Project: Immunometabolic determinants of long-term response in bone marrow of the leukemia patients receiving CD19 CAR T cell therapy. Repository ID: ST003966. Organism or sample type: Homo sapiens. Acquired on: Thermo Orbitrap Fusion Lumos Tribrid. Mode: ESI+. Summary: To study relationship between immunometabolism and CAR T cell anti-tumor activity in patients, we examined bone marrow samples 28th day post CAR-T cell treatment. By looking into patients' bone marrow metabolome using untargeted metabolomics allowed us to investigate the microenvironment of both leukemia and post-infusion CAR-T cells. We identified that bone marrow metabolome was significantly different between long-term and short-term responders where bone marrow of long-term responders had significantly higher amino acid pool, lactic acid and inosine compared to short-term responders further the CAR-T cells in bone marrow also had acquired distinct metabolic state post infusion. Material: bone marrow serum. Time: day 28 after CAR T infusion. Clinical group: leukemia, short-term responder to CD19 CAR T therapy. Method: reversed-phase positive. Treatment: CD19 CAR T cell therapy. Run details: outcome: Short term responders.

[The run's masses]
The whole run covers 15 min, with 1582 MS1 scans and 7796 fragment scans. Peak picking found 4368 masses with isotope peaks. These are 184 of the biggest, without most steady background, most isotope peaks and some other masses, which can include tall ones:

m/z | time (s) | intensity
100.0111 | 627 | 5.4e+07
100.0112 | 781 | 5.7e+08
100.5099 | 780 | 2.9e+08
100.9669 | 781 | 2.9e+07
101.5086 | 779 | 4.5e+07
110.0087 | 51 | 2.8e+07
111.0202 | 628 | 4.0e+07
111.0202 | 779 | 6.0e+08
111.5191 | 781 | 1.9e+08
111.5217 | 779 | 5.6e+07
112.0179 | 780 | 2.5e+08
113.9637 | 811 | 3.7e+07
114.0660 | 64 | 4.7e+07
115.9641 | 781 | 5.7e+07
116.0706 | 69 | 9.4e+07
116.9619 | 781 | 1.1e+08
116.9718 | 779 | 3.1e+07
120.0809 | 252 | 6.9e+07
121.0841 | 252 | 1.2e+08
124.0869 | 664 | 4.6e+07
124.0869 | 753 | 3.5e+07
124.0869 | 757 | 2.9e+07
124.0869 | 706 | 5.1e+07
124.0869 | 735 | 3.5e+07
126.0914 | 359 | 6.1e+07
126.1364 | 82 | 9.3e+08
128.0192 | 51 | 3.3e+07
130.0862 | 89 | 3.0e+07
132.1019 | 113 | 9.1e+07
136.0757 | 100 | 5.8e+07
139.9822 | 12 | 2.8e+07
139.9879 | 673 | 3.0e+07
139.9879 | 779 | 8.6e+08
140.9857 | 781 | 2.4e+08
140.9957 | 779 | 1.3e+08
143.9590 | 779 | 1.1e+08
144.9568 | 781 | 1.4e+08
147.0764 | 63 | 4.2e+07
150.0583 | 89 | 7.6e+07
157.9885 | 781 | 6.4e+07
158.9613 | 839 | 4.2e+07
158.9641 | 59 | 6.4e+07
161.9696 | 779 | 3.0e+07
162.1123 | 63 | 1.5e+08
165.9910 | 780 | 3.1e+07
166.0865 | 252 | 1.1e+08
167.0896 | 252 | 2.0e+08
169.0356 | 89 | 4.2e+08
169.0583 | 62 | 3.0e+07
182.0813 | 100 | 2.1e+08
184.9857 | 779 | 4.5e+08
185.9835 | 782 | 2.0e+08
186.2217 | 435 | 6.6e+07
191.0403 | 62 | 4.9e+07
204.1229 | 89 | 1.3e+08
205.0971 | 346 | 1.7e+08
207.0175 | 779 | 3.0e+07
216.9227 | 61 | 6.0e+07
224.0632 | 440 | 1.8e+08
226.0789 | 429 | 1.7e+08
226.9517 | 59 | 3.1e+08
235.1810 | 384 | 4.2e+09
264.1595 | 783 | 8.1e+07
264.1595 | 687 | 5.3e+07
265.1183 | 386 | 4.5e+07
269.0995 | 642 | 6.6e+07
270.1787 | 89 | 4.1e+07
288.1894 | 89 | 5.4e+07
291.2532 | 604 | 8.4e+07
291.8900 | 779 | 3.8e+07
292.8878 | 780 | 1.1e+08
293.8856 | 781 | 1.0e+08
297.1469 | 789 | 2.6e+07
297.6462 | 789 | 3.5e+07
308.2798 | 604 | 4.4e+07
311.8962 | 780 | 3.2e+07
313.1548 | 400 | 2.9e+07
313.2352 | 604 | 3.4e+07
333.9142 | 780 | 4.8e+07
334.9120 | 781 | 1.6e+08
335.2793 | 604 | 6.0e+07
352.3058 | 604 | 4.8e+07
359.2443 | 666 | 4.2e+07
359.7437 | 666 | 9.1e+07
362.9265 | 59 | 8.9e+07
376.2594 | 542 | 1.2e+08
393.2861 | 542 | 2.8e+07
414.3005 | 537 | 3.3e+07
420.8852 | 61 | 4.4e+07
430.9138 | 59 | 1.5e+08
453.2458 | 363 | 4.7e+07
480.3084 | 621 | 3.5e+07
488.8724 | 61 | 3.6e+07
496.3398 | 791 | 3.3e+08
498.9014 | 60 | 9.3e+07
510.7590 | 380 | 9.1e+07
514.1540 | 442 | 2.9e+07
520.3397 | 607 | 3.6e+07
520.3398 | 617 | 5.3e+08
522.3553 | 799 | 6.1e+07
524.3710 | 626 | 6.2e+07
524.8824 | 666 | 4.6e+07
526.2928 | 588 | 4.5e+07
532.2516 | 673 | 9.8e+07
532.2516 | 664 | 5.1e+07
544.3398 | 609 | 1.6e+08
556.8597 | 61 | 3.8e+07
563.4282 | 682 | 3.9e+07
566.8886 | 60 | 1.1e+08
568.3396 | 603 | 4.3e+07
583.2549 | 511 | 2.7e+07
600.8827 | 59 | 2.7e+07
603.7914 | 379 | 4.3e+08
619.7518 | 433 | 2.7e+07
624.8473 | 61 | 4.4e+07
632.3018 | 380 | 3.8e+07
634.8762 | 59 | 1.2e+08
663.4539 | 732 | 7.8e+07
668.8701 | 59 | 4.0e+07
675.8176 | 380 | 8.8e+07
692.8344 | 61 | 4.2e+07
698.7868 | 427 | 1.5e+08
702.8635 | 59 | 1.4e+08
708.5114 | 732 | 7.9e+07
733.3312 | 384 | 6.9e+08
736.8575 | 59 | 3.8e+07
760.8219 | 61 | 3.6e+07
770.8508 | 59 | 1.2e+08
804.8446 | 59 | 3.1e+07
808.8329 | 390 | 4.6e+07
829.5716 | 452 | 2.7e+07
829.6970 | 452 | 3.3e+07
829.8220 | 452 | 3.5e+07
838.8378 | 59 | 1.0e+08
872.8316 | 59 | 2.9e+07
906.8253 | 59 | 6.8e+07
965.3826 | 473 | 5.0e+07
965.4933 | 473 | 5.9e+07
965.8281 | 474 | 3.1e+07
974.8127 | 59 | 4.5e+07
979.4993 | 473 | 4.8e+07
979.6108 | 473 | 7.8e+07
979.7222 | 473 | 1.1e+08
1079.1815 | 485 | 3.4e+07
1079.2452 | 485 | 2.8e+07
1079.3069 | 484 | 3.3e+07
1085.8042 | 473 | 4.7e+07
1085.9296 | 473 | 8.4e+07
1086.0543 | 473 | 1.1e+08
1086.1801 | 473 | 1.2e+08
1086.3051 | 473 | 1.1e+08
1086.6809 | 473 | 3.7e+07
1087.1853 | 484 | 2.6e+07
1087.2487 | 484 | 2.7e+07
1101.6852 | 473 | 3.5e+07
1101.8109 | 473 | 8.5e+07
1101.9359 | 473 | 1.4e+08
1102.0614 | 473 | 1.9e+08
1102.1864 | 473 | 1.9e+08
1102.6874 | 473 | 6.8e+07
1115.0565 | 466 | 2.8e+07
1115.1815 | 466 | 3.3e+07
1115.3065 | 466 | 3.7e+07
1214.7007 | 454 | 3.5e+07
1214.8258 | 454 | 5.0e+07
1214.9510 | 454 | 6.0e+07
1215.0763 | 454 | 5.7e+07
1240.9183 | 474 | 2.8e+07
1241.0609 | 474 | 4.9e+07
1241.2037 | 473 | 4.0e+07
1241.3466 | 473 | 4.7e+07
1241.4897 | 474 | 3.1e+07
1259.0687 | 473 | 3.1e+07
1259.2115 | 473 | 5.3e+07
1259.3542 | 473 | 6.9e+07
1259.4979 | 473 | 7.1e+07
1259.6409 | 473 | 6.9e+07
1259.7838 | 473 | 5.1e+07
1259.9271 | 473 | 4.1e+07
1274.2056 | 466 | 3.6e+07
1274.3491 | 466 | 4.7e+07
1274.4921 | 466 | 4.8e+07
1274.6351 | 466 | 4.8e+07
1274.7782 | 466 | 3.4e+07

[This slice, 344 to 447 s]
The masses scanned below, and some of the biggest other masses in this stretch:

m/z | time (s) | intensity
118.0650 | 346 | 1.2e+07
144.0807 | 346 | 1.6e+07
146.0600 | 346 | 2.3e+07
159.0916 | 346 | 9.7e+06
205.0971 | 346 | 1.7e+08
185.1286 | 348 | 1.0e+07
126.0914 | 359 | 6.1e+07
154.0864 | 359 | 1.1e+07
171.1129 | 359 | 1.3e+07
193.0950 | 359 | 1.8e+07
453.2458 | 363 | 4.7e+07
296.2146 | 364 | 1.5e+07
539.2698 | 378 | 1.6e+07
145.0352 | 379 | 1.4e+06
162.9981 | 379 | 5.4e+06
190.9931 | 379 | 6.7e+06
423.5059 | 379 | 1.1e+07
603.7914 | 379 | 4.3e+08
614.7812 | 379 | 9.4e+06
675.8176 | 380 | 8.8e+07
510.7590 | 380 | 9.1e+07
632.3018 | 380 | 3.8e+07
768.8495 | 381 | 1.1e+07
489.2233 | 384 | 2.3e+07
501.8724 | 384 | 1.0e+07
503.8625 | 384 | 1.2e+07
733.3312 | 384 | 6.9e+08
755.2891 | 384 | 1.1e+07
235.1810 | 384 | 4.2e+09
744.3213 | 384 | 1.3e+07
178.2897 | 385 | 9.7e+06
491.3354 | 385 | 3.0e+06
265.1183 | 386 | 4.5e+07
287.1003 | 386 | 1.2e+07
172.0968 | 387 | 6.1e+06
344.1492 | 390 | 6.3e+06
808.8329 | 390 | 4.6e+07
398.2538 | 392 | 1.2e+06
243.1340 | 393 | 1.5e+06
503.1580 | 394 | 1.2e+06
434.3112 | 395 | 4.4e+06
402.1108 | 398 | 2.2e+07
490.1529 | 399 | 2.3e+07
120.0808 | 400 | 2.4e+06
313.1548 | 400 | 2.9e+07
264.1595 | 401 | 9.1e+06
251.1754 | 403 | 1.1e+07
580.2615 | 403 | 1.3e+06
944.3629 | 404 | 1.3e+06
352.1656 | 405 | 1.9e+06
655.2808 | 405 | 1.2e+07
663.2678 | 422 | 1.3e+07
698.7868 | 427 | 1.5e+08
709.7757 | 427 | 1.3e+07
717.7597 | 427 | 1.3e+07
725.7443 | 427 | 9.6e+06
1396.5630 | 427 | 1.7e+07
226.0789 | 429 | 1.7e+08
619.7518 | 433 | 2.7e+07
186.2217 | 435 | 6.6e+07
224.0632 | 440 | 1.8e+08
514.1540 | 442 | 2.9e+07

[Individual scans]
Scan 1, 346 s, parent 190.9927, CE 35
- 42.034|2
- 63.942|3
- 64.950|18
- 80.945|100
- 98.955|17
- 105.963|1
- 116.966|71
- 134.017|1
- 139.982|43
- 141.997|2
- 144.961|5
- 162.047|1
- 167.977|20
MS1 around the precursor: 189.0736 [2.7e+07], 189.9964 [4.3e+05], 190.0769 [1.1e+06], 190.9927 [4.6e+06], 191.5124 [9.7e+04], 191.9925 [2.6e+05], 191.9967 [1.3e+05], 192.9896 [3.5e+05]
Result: Likely inorganic or metal-containing ion. Estimated probability 0.80.

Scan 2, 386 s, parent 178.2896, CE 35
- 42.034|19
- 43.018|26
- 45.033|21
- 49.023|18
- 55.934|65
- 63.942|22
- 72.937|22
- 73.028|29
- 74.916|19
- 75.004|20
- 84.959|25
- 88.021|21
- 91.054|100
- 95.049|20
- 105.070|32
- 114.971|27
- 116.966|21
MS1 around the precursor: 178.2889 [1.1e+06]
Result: No confident formula. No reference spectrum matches.

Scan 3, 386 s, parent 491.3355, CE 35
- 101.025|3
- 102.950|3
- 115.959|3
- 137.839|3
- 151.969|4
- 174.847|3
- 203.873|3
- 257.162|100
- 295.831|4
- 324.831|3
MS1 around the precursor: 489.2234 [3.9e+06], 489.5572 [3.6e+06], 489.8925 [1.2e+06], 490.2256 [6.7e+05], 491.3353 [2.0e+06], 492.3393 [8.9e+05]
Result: C28H44N4NaO2+; most likely C14H22N2O as [2M+Na]+. No structure assigned. This ion alone may not settle the call. Estimated probability 0.90.
Peaks:
257.162 C14H22N2NaO+

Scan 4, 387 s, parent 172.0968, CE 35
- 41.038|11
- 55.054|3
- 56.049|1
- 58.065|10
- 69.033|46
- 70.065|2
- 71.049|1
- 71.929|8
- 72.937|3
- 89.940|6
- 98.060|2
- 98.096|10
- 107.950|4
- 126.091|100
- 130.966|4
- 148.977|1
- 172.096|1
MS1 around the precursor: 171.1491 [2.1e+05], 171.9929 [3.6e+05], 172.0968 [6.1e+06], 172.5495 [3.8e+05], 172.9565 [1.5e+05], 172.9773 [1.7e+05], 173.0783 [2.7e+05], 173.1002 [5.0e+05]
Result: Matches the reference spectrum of Levetiracetam acid. Formula C8H13NO3, ion [M+H]+, structure CCC(C(=O)O)N1CCCC1=O.
Peaks:
41.038 C3H5+
55.054 C4H7+
56.049 C3H6N+
58.065 C3H8N+
69.033 C4H5O+
70.065 C4H8N+ pyrrolinium (proline/pyrrolidine immonium)
71.049 C4H7O+
98.060 C5H8NO+
98.096 C6H12N+
126.091 C7H12NO+
172.096 C8H14NO3+ (precursor)

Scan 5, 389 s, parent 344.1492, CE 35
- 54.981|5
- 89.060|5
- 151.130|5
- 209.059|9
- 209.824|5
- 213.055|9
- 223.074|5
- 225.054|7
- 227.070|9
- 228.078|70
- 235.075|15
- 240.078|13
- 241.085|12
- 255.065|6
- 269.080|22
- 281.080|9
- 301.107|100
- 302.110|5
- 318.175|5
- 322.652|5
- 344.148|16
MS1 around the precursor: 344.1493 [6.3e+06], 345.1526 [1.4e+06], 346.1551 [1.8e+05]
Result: Ion formula C19H22NO5+; adduct and structure open. Estimated probability 0.94.
Peaks:
209.059 C14H9O2+
213.055 C13H9O3+
223.074 C15H11O2+
225.054 C14H9O3+
227.070 C14H11O3+
228.078 C14H12O3+•
235.075 C16H11O2+
240.078 C15H12O3+•
241.085 C15H13O3+
255.065 C15H11O4+
269.080 C16H13O4+
281.080 C17H13O4+
301.107 C17H17O5+
344.148 C19H22NO5+ (precursor)

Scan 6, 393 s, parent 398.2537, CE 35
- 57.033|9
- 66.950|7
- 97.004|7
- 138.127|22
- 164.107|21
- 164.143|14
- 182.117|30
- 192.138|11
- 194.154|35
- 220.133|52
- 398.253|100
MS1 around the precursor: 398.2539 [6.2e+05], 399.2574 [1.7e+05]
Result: Formula only (level 4): ion C21H36NO6+; adduct uncertain.
Peaks:
57.033 C3H5O+
138.127 C9H16N+
164.107 C10H14NO+
164.143 C11H18N+
182.117 C10H16NO2+
192.138 C12H18NO+
194.154 C12H20NO+
220.133 C13H18NO2+
398.253 C21H36NO6+ (precursor)

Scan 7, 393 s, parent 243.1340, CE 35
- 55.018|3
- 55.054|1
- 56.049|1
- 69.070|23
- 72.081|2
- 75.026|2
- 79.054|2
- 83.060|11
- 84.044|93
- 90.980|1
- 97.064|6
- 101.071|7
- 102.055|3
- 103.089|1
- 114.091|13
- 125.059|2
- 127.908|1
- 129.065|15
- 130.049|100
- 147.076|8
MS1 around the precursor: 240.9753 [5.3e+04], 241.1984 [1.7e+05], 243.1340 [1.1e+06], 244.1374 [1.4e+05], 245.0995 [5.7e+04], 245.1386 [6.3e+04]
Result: C11H19N2O4+; most likely C11H18N2O4 as [M+H]+. No structure assigned. Estimated probability 0.73. Class: Carboxylic acids and derivatives.
Peaks:
69.070 C5H9+
83.060 C4H7N2+
84.044 C4H6NO+
97.064 C6H9O+
101.071 C4H9N2O+
114.091 C6H12NO+
129.065 C5H9N2O2+
130.049 C5H8NO3+
147.076 C5H11N2O3+

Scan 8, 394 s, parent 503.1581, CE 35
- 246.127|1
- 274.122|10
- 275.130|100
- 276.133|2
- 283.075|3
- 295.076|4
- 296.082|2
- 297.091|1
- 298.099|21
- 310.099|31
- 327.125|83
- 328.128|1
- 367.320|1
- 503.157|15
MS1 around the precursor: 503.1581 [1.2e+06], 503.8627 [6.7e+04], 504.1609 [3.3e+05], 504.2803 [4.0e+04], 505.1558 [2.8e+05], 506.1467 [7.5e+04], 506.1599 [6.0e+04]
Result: [M+H]+ of C25H27ClN2O7; a weak lead is O=C(O)C1OC(Oc2cnc3c(c2)CCc2cc(Cl)ccc2C3=C2CCNCC2)C(O)C(O)C1O or something close to it. Estimated probability 0.52.
Peaks:
274.122 C19H16NO+
275.130 C16H20ClN2+
298.099 C18H17ClNO+
310.099 C19H17ClNO+
327.125 C19H20ClN2O+
503.157 C25H28ClN2O7+ (precursor)

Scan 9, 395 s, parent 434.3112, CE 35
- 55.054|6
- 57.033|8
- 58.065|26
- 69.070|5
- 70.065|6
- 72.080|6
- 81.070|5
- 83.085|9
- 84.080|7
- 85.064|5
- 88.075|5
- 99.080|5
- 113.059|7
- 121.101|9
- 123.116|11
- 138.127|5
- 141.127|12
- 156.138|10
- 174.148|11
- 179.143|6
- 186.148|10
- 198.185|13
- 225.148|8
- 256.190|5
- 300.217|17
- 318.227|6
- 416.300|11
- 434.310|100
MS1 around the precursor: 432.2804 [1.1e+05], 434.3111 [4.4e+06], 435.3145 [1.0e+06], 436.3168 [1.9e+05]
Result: C22H44NO7+; most likely C22H43NO7 as [M+H]+. No structure assigned. Estimated probability 0.97.
Chance of each structure for C22H43NO7 [M+H]+:
14% CCC1OC(=O)C(C)C(O)C(C)C(O)C(C)(O)CC(C)CN(C)C(C)C(O)C1(C)O
7% CCC1OC(=O)C(C)C(O)C(C)C(O)C(C)(O)CC(C)CNC(C)C(OC)C1(C)O
79% none of these
Peaks:
55.054 C4H7+
57.033 C3H5O+
58.065 C3H8N+
69.070 C5H9+
70.065 C4H8N+
72.080 C4H10N+
81.070 C6H9+
83.085 C6H11+
84.080 C5H10N+
85.064 C5H9O+
88.075 C4H10NO+
99.080 C6H11O+
113.059 C6H9O2+
121.101 C9H13+
123.116 C9H15+
138.127 C9H16N+
141.127 C9H17O+
156.138 C9H18NO+
174.148 C9H20NO2+
179.143 C12H19O+
186.148 C10H20NO2+
198.185 C12H24NO+
225.148 C13H21O3+
256.190 C14H26NO3+
300.217 C16H30NO4+
318.227 C16H32NO5+
416.300 C22H42NO6+
434.310 C22H44NO7+ (precursor)

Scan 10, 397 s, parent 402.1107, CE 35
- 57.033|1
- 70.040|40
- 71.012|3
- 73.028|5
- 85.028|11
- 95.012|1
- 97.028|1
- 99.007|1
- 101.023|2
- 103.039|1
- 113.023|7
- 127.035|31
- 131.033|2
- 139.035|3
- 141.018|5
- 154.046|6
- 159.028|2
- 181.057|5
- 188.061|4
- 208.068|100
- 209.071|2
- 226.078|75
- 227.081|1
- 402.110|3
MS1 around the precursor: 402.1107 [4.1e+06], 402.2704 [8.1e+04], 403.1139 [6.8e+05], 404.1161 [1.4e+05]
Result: C16H18F2N3O7+; most likely C16H17F2N3O7 as [M+H]+. No structure assigned. Estimated probability 0.96. Class: Organooxygen compounds.
Chance of each structure for C16H17F2N3O7 [M+H]+:
22% O=C(O)C1OC(OC(Cn2cncn2)c2ccc(F)cc2F)C(O)C(O)C1O (in silico)
78% none of these
Peaks:
73.028 C3H5O2+
85.028 C4H5O2+
113.023 C5H5O3+
141.018 C6H5O4+
181.057 C9H7F2N2+
188.061 C10H7FN3+
208.068 C10H8F2N3+
226.078 C10H10F2N3O+
402.110 C16H18F2N3O7+ (precursor)

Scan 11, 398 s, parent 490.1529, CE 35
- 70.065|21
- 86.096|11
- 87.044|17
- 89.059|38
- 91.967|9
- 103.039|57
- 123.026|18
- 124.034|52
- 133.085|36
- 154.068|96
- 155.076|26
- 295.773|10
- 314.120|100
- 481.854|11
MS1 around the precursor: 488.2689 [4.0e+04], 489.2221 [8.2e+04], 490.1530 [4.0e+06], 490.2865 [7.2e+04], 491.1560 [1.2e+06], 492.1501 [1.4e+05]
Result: Ion formula probably C24H28NO8S+. Estimated probability 0.55.
Peaks:
70.065 C4H8N+
86.096 C5H12N+
87.044 C4H7O2+
89.059 C4H9O2+
103.039 C4H7O3+
123.026 C7H7S+
124.034 C7H8S+•
133.085 C6H13O3+
154.068 C8H12NS+
314.120 C18H20NO2S+

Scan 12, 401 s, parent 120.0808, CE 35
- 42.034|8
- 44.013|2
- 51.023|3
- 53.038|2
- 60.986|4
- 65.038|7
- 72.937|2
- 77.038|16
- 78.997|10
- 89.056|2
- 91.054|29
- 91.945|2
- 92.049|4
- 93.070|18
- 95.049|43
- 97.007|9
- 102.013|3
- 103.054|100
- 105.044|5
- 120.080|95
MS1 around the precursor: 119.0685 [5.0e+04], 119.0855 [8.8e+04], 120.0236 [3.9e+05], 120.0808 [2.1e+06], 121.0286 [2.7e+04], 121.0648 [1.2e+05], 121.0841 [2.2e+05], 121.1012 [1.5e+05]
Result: Ion formula C8H10N+; adduct and structure open. Estimated probability 1.00.
Peaks:
42.034 C2H4N+
65.038 C5H5+
77.038 C6H5+
91.054 C7H7+
93.070 C7H9+
103.054 C8H7+
120.080 C8H10N+ (precursor)

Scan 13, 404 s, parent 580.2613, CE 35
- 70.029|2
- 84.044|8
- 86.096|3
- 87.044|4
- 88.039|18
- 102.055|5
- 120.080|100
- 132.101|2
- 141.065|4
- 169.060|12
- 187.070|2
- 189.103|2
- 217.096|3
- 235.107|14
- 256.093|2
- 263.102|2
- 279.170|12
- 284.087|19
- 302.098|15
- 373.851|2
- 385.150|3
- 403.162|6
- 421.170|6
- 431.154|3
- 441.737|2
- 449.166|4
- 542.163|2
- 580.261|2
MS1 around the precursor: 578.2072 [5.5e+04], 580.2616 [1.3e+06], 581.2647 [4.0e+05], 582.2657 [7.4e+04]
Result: C26H38N5O10+; most likely C26H37N5O10 as [M+H]+. No structure assigned. Estimated probability 0.97.
Chance of each structure for C26H37N5O10 [M+H]+:
6% CC(C)CC(NC(=O)C(Cc1ccccc1)NC(=O)C(CC(=O)O)NC(=O)CNC(=O)C(N)CCC(=O)O)C(=O)O (in silico)
4% CCC(C)C(NC(=O)C(Cc1ccccc1)NC(=O)C(CC(=O)O)NC(=O)CNC(=O)C(N)CCC(=O)O)C(=O)O (in silico)
90% none of these
Peaks:
84.044 C4H6NO+
88.039 C3H6NO2+
102.055 C4H8NO2+
120.080 C8H10N+
141.065 C6H9N2O2+
169.060 C7H9N2O3+
235.107 C12H15N2O3+
279.170 C15H23N2O3+
284.087 C11H14N3O6+
302.098 C11H16N3O7+
421.170 C19H25N4O7+
449.166 C20H25N4O8+
580.261 C26H38N5O10+ (precursor)

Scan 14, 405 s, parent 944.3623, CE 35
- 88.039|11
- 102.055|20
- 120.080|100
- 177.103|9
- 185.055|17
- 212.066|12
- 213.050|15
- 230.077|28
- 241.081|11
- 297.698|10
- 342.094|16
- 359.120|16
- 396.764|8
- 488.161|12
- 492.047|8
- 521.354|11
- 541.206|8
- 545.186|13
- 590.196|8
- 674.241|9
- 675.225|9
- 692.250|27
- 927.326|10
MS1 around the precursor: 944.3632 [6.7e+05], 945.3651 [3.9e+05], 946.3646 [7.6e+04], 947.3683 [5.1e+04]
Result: No confident formula. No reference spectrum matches.

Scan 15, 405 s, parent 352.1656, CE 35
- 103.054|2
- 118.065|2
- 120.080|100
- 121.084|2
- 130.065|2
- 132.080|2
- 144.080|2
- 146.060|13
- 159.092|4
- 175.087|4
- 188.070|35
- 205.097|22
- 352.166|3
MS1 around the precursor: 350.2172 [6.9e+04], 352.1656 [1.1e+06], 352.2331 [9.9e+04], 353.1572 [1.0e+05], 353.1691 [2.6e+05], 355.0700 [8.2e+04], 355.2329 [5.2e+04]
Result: [M+H]+ of H-phe-trp-oh (C20H21N3O3); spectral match. NC(Cc1ccccc1)C(=O)NC(Cc1c[nH]c2ccccc12)C(=O)O.
Peaks:
103.054 C8H7+
120.080 C8H10N+ phenylalanine immonium
130.065 C9H8N+ indolylmethyl (quinolinium)
146.060 C9H8NO+
159.092 C10H11N2+ tryptophan immonium
175.087 C10H11N2O+
188.070 C11H10NO2+ (piece *C(Cc1c[nH]c2ccccc12)C(=O)O)
205.097 C11H13N2O2+ (piece *NC(Cc1c[nH]c2ccccc12)C(=O)O)
352.166 C20H22N3O3+ (precursor)

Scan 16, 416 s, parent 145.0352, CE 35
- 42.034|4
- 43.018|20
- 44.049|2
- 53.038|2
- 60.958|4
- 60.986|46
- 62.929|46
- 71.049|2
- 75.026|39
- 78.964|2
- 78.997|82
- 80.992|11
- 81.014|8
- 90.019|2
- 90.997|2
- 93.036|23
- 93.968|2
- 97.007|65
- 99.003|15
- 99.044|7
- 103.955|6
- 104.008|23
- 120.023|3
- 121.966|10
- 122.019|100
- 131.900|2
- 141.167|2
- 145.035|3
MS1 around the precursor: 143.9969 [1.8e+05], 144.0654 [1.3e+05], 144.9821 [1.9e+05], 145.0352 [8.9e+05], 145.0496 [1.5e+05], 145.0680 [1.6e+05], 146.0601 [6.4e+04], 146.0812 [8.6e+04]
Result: No confident formula. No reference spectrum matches.

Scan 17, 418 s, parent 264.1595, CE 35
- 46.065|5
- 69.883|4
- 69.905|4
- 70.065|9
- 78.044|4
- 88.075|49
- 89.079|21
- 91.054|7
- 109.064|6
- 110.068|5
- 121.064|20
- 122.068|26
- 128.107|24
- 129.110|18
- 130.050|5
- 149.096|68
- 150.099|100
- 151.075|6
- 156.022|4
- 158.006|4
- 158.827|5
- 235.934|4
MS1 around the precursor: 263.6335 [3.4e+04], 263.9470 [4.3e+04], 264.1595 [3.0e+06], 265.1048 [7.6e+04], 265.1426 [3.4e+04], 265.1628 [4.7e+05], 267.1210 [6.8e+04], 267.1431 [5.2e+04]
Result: C15H22NO3+; most likely C15H21NO3 as [M+H]+. No structure assigned. Some main peaks are unassigned, so the spectrum may be mixed.

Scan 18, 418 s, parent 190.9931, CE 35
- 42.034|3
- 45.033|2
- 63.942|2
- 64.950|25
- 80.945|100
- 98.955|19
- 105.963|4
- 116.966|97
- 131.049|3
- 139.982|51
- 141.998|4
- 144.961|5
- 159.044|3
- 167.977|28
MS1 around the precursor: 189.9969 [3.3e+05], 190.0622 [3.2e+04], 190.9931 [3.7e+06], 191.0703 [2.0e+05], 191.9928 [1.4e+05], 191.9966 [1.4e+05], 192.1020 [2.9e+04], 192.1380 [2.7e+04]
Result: Likely inorganic or metal-containing ion. Estimated probability 0.80.

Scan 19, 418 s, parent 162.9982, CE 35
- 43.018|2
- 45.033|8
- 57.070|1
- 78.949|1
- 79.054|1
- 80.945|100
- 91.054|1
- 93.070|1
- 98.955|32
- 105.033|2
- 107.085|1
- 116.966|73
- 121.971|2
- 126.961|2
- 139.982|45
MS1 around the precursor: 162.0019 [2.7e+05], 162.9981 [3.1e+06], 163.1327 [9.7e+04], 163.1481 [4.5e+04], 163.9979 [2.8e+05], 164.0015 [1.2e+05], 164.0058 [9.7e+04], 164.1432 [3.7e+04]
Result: Likely inorganic or metal-containing ion. Estimated probability 0.80.

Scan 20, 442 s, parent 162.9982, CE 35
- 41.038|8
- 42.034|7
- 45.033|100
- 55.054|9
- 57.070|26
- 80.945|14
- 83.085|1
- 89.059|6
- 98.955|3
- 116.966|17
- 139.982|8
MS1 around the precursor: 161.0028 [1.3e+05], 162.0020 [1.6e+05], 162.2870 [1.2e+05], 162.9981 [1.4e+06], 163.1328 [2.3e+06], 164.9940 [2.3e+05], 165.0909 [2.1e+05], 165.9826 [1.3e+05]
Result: Likely inorganic or metal-containing ion. This scan alone may not settle the call. Estimated probability 0.78. The spectrum may be mixed.

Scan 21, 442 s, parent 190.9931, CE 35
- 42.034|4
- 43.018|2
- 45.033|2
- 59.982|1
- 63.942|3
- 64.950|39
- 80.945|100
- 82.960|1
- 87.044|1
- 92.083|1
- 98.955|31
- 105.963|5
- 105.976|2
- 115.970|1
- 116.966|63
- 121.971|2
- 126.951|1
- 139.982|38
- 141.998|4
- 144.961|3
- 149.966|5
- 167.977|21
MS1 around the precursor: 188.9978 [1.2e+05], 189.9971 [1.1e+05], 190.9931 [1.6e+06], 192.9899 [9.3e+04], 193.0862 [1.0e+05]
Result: Likely inorganic or metal-containing ion. Estimated probability 0.80.

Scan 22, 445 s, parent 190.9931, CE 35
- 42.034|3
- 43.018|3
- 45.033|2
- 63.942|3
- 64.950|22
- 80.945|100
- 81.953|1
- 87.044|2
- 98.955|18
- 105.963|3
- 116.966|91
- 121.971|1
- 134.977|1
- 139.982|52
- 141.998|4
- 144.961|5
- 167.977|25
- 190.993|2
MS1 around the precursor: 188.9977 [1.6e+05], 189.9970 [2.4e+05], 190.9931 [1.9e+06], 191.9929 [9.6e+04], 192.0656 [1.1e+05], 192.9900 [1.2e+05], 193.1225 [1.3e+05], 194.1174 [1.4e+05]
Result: Likely inorganic or metal-containing ion. Estimated probability 0.80.

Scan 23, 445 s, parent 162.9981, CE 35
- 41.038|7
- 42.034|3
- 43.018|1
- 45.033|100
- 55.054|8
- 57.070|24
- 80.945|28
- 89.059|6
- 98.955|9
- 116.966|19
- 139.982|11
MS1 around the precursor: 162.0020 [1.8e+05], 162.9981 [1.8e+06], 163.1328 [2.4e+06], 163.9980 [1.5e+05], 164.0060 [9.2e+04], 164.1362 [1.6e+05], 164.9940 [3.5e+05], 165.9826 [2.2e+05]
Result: Likely inorganic or metal-containing ion. This scan alone may not settle the call. Estimated probability 0.78. The spectrum may be mixed.

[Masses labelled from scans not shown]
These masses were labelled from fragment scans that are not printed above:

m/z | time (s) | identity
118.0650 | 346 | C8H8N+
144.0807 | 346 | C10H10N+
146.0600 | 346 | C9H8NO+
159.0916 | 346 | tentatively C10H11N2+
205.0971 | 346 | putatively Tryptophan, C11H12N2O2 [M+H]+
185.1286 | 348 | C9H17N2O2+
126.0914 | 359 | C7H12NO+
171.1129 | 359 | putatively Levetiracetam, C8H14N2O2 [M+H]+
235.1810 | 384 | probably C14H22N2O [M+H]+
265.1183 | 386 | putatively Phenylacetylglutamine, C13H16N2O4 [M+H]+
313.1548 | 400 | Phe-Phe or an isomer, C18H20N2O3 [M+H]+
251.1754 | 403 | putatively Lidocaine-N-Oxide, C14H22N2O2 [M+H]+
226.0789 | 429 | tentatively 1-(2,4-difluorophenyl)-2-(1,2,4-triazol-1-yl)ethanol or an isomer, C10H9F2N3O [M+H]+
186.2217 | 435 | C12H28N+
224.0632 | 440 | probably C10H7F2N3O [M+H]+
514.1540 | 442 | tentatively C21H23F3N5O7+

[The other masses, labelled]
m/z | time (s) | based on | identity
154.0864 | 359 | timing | probably [M+H-NH3]+ of the molecule that gives 171.1129 (putatively Levetiracetam)
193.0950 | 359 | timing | probably [M+Na]+ of the molecule that gives 171.1129 (putatively Levetiracetam)
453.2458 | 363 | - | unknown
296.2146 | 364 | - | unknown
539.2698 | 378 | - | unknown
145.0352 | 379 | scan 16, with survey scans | probably an isotope peak of 143.0396
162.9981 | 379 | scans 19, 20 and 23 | probably an inorganic or metal-containing ion
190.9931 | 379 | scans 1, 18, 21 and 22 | probably an inorganic or metal-containing ion
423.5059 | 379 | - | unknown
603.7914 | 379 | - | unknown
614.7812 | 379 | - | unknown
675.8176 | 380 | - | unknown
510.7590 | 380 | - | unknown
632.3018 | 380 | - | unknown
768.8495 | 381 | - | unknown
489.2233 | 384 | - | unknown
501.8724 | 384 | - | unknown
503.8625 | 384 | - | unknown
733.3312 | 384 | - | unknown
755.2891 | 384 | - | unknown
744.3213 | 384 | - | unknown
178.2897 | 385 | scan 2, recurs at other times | unknown (perhaps background, or a peak's tail)
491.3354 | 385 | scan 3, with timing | probably [2M+Na]+ of the molecule that gives 235.1810 (C14H22N2O)
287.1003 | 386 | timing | probably [M+Na]+ of the molecule that gives 265.1183 (putatively Phenylacetylglutamine)
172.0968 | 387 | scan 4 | putatively Levetiracetam acid, C8H13NO3 [M+H]+
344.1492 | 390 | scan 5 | C19H22NO5+
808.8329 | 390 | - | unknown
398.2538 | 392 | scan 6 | C21H36NO6+
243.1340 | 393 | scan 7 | probably C11H18N2O4 [M+H]+
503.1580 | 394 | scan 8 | tentatively O=C(O)C1OC(Oc2cnc3c(c2)CCc2cc(Cl)ccc2C3=C2CCNCC2)C(O)C(O)C1O or an isomer, C25H27ClN2O7 [M+H]+
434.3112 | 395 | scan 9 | probably C22H43NO7 [M+H]+
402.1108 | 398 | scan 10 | probably C16H17F2N3O7 [M+H]+
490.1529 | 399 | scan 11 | tentatively C24H28NO8S+
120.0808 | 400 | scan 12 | C8H10N+
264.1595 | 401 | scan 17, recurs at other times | probably C15H21NO3 [M+H]+ (the spectrum may be mixed) (perhaps background, or a peak's tail)
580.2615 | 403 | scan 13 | probably C26H37N5O10 [M+H]+
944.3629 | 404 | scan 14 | unknown
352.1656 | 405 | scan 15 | putatively H-phe-trp-oh, C20H21N3O3 [M+H]+
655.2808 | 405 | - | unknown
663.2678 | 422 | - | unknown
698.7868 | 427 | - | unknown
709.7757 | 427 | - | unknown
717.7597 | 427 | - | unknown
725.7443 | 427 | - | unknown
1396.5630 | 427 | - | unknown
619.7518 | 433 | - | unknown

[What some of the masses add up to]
- At 359 s, 3 masses probably come from one molecule, putatively Levetiracetam (C8H14N2O2): 171.1129 [M+H]+, 193.0950 [M+Na]+ and 154.0864 [M+H-NH3]+.
- At 384 s, 2 masses probably come from one molecule, C14H22N2O: 235.1810 [M+H]+ and 491.3354 [2M+Na]+.
- At 386 s, 2 masses probably come from one molecule, putatively Phenylacetylglutamine (C13H16N2O4): 265.1183 [M+H]+ and 287.1003 [M+Na]+.